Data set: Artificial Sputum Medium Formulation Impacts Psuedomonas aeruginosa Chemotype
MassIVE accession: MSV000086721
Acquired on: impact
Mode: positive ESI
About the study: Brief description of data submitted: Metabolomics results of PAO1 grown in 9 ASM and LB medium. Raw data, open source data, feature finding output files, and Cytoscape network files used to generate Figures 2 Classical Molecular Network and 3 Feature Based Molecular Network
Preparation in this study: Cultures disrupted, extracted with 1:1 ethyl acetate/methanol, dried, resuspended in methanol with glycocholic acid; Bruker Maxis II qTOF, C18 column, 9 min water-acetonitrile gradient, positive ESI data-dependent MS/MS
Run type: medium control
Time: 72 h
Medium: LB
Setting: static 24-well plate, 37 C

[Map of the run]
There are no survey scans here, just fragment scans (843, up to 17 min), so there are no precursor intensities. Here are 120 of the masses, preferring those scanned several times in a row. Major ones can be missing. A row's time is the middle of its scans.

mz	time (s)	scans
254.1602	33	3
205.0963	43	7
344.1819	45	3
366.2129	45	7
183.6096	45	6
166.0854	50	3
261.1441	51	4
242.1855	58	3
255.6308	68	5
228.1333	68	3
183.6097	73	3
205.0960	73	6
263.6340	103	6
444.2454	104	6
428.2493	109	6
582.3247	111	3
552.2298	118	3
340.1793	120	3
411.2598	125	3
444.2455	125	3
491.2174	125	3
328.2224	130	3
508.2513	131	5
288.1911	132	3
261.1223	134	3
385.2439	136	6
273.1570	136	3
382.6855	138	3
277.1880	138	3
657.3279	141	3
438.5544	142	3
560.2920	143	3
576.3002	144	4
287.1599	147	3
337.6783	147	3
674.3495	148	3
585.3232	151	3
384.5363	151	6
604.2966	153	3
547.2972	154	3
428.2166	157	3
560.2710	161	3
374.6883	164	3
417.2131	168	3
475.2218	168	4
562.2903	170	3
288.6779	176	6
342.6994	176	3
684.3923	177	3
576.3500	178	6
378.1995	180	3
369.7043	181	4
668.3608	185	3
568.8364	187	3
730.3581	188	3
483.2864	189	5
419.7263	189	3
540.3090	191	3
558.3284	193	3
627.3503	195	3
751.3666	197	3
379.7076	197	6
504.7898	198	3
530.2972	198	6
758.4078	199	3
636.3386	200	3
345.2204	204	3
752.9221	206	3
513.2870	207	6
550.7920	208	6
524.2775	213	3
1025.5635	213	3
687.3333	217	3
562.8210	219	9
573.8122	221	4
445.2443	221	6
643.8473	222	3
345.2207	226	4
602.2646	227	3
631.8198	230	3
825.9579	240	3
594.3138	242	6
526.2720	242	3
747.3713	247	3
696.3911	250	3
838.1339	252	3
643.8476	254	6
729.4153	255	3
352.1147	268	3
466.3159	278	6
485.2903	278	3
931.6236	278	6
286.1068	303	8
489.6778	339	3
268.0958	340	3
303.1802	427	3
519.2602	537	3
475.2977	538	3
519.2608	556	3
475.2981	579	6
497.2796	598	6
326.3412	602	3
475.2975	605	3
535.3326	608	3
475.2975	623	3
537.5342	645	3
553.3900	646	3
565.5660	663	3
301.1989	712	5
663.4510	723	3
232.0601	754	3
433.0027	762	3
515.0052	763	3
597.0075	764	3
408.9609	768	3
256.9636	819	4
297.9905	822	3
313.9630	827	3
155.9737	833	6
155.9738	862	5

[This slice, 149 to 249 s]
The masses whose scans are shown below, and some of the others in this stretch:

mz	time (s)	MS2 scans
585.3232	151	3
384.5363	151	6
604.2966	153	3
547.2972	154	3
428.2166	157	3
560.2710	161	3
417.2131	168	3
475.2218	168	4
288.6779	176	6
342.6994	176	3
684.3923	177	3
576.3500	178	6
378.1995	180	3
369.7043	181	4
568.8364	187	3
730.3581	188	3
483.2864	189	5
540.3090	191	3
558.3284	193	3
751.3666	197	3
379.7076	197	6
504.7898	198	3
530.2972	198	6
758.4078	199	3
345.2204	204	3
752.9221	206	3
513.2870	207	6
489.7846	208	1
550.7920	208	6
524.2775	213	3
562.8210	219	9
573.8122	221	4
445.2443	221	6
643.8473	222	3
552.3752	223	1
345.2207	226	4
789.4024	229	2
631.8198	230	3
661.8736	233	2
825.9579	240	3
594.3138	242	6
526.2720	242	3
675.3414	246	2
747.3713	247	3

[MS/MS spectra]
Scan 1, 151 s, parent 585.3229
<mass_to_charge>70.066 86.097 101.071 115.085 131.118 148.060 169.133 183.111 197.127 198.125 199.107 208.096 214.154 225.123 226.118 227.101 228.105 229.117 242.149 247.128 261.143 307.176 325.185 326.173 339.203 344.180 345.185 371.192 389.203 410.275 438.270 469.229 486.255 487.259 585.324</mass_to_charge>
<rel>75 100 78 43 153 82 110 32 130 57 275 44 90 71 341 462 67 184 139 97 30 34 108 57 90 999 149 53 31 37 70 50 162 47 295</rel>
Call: Likely formula C26H44N6O9 ([M+H]+, ion C26H45N6O9+).
Assigned peaks: 585.324 C26H45N6O9+ (precursor); 486.255 C21H36N5O8+ (loss of C5H9NO); 469.229 C21H33N4O8+ (loss of C5H12N2O); 371.192 C16H27N4O6+; 344.180 C15H26N3O6+; 326.173 C15H24N3O5+; 242.149 C11H20N3O3+; 227.101 C10H15N2O4+; 226.118 C10H16N3O3+; 225.123 C11H17N2O3+; 214.154 C10H20N3O2+; 208.096 C11H14NO3+; 199.107 C9H15N2O3+; 197.127 C10H17N2O2+; 169.133 C9H17N2O+; 148.060 C5H10NO4+; 131.118 C6H15N2O+; 101.071 C4H9N2O+; 86.097 C5H12N+; 70.066 C4H8N+

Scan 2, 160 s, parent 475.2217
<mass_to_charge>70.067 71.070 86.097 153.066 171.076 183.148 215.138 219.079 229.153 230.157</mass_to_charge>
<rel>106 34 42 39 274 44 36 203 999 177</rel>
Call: Composition C20H35N4O7S+; not identified further.
Assigned peaks: 229.153 C11H21N2O3+; 183.148 C10H19N2O+; 171.076 C7H11N2O3+; 86.097 C5H12N+

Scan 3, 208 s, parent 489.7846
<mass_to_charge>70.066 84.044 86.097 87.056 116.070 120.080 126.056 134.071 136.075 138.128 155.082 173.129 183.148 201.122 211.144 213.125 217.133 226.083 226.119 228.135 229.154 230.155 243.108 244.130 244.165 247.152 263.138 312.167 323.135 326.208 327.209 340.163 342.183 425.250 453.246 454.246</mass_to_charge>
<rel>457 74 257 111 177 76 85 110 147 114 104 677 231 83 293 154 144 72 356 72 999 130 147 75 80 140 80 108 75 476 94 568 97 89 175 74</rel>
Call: Low-mass fragments fit 138.128 C9H16N+, 116.070 C5H10NO2+, 87.056 C3H7N2O+, 86.097 C5H12N+.

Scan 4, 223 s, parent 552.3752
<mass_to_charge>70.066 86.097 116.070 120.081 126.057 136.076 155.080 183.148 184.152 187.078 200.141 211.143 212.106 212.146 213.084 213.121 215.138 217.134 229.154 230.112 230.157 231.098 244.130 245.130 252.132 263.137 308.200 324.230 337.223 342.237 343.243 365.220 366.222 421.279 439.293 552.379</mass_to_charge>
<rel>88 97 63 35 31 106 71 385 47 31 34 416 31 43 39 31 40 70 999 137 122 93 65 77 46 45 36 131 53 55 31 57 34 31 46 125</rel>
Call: Likely formula C28H49N5O6 ([M+H]+, ion C28H50N5O6+).
Structure candidates for C28H49N5O6 [M+H]+, most likely first: CC(C)CC(N)C(=O)N1CCCC1C(=O)NC(CC(C)C)C(=O)N1CCCC1C(=O)NC(CC(C)C)C(=O)O (0.11); CCC(C)C(N)C(=O)N1CCCC1C(=O)NC(C(=O)N1CCCC1C(=O)NC(C(=O)O)C(C)CC)C(C)CC (in silico) (0.04); something else (0.85)
Assigned peaks: 552.379 C28H50N5O6+ (precursor); 365.220 C18H29N4O4+ (loss of C10H21NO2); 337.223 C17H29N4O3+; 324.230 C17H30N3O3+; 263.137 C14H19N2O3+; 245.130 C19H17+; 231.098 C9H15N2O5+; 230.112 C9H16N3O4+; 229.154 C11H21N2O3+; 217.134 C13H17N2O+; 215.138 C10H19N2O3+; 211.143 C11H19N2O2+; 183.148 C10H19N2O+; 155.080 C7H11N2O2+; 136.076 C8H10NO+; 116.070 C5H10NO2+; 86.097 C5H12N+

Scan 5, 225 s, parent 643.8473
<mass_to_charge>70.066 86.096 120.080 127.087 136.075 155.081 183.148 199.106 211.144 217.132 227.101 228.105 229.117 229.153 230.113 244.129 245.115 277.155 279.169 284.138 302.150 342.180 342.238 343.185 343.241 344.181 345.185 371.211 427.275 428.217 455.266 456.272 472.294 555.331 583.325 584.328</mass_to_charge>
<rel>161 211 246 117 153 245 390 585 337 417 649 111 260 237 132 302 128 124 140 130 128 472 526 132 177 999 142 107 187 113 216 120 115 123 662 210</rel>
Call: Low-mass fragments fit 127.087 C6H11N2O+, 120.080 C8H10N+, 86.096 C5H12N+, 70.066 C4H8N+.

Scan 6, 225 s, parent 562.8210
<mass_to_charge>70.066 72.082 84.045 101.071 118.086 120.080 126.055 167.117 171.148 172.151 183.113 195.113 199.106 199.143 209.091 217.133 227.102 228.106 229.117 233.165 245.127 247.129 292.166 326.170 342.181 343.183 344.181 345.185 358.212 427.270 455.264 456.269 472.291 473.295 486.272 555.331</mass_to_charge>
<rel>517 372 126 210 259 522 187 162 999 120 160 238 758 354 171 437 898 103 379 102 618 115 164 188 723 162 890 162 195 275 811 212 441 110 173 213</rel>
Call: Low-mass fragments fit 120.080 C8H10N+, 118.086 C5H12NO2+, 101.071 C4H9N2O+, 84.045 C4H6NO+, 72.082 C4H10N+, 70.066 C4H8N+.

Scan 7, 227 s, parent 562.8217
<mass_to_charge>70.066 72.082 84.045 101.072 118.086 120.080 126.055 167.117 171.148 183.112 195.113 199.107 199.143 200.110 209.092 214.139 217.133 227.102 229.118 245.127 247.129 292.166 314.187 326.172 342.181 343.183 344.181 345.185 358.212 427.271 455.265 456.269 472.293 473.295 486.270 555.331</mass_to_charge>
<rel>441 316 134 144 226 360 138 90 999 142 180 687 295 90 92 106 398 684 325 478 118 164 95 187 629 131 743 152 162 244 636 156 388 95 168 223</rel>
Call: Low-mass fragments fit 120.080 C8H10N+, 118.086 C5H12NO2+, 101.072 C4H9N2O+, 84.045 C4H6NO+, 72.082 C4H10N+, 70.066 C4H8N+.

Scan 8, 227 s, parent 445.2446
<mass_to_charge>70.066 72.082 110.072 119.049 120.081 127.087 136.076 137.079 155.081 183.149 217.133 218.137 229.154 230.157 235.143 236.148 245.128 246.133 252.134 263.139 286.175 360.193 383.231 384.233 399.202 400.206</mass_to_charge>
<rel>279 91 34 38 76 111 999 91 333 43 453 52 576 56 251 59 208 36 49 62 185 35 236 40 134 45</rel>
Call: Mass differences fit C2H6O to 399.202. Low-mass fragments fit 120.081 C8H10N+, 72.082 C4H10N+, 70.066 C4H8N+. Formula candidates: C23H33N4O5+, score 0.08.

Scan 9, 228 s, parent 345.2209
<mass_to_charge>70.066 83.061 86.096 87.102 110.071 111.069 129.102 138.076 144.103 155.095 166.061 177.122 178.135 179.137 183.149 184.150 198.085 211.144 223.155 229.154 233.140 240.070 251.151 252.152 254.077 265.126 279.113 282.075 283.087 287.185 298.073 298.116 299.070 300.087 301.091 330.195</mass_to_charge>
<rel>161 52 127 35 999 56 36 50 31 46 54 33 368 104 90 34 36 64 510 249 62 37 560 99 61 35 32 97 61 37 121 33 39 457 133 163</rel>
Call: Likely magnesium adduct ion: MgC13H34N2O5Na+.

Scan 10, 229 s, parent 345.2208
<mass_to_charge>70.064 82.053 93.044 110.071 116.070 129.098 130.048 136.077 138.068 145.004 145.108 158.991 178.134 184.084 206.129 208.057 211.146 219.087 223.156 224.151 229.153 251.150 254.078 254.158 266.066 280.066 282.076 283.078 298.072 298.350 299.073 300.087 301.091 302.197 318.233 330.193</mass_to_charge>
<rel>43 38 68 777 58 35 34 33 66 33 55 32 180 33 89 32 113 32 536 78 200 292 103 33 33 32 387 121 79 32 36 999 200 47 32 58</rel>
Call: Low-mass fragments fit 116.070 C5H10NO2+, 93.044 C5H5N2+.

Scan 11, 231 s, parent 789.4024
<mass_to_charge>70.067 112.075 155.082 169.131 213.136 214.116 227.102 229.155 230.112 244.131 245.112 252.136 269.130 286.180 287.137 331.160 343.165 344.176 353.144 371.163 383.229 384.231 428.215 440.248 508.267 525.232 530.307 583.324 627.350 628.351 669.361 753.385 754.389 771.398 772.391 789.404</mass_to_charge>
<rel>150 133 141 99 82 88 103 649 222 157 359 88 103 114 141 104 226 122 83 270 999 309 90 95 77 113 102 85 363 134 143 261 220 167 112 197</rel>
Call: Likely formula C38H56N6O12 ([M+H]+, ion C38H57N6O12+).
Assigned peaks: 789.404 C38H57N6O12+ (precursor); 753.385 C38H53N6O10+ (loss of 2 H2O); 627.350 C32H47N6O7+ (loss of C6H10O5); 287.137 C16H19N2O3+; 286.180 C18H24NO2+; 269.130 C16H17N2O2+; 230.112 C9H16N3O4+; 229.155 C11H21N2O3+; 155.082 C7H11N2O2+; 112.075 C6H10NO+

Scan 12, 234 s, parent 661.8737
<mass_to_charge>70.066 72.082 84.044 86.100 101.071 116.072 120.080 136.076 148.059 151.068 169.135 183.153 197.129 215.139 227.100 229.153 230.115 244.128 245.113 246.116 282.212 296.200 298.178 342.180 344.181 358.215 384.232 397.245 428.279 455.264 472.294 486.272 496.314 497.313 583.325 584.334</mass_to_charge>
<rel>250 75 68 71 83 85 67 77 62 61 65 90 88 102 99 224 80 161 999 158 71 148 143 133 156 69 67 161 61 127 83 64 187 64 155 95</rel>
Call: Low-mass fragments fit 101.071 C4H9N2O+, 84.044 C4H6NO+, 70.066 C4H8N+.

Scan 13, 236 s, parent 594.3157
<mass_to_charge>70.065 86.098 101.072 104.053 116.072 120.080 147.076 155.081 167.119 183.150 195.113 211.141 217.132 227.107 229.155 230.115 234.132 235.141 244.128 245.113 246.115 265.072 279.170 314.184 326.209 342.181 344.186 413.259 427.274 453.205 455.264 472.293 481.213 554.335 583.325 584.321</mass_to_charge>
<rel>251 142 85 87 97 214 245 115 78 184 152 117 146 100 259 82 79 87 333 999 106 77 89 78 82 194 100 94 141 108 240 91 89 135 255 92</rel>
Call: Low-mass fragments fit 167.119 C9H15N2O+, 70.065 C4H8N+.

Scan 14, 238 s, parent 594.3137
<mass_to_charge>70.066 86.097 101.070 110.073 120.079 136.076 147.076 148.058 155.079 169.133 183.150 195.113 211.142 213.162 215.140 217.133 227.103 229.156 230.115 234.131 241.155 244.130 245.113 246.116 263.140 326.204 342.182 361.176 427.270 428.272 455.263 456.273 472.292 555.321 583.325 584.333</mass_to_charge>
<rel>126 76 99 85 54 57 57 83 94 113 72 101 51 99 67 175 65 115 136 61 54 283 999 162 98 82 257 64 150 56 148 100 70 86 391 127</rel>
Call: Low-mass fragments fit 101.070 C4H9N2O+, 86.097 C5H12N+, 70.066 C4H8N+.

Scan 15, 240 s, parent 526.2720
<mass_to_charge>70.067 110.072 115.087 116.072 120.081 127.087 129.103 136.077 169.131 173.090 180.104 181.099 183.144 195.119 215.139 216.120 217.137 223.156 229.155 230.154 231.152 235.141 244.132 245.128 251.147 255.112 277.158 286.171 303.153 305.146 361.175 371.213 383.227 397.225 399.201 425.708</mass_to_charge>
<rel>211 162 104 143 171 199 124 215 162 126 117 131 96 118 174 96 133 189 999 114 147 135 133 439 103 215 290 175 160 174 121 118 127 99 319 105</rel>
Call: Low-mass fragments fit 136.077 C8H10NO+, 129.103 C6H13N2O+, 127.087 C6H11N2O+, 120.081 C8H10N+, 115.087 C5H11N2O+.

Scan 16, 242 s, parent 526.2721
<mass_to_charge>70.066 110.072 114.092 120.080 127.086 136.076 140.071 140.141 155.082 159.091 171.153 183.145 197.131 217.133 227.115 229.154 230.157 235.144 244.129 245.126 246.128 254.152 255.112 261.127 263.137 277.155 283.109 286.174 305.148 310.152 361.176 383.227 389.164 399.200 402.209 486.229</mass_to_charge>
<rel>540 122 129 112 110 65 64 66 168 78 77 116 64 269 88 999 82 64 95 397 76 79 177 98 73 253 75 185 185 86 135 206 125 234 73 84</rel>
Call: Low-mass fragments fit 140.071 C7H10NO2+, 70.066 C4H8N+.

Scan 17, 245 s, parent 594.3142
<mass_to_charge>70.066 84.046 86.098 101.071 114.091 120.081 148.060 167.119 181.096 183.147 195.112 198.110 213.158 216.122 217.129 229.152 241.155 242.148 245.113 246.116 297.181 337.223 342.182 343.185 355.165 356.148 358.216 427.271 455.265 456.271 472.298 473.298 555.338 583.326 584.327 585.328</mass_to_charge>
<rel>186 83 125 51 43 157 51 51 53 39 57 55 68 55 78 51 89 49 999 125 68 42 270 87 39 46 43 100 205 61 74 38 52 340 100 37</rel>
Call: Low-mass fragments fit 120.081 C8H10N+, 101.071 C4H9N2O+.

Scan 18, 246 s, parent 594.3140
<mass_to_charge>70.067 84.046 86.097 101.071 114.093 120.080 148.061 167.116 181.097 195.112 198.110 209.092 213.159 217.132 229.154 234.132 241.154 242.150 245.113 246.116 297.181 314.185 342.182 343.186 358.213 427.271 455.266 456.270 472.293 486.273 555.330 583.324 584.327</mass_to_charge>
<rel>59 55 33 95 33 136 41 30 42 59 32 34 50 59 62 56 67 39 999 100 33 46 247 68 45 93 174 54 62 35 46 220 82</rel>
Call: Low-mass fragments fit 120.080 C8H10N+, 101.071 C4H9N2O+.

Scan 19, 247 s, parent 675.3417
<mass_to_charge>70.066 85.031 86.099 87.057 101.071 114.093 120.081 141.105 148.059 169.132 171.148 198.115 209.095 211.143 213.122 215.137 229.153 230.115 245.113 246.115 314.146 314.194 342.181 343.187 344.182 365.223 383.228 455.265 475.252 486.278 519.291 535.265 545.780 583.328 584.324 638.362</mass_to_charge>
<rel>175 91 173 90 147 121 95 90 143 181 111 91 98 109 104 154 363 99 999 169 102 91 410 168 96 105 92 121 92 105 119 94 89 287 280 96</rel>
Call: Low-mass fragments fit 120.081 C8H10N+, 101.071 C4H9N2O+.

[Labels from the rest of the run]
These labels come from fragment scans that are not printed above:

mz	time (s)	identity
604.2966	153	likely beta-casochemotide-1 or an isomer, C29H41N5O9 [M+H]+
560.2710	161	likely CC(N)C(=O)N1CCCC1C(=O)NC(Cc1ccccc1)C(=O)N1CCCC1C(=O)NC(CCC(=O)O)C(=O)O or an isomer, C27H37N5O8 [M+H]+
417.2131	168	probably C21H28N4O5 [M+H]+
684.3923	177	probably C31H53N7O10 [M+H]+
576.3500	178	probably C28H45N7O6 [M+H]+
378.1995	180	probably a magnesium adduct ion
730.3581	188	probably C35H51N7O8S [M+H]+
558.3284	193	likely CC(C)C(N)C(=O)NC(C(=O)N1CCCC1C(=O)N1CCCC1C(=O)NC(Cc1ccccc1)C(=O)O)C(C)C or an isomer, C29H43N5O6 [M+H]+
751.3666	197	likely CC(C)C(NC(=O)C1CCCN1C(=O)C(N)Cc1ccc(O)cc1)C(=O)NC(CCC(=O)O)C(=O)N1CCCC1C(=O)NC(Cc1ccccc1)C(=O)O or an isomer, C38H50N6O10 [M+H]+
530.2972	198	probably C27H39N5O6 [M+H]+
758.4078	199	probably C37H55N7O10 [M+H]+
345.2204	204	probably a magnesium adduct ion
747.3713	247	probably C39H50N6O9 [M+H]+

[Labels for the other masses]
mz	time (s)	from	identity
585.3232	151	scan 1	probably C26H44N6O9 [M+H]+
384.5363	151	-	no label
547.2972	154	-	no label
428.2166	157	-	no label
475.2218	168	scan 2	C20H35N4O7S+
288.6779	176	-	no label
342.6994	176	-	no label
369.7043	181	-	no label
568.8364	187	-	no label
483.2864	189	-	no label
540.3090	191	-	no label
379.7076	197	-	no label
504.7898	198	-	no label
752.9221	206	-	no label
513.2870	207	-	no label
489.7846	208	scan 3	no label
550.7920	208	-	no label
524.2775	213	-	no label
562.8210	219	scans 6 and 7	no label
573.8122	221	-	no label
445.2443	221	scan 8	no label
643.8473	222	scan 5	no label
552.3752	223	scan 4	probably C28H49N5O6 [M+H]+
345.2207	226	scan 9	probably a magnesium adduct ion
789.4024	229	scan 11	probably C38H56N6O12 [M+H]+
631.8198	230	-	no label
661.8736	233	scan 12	no label
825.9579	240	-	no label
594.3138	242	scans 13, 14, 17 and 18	no label
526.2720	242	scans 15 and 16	no label
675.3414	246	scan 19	no label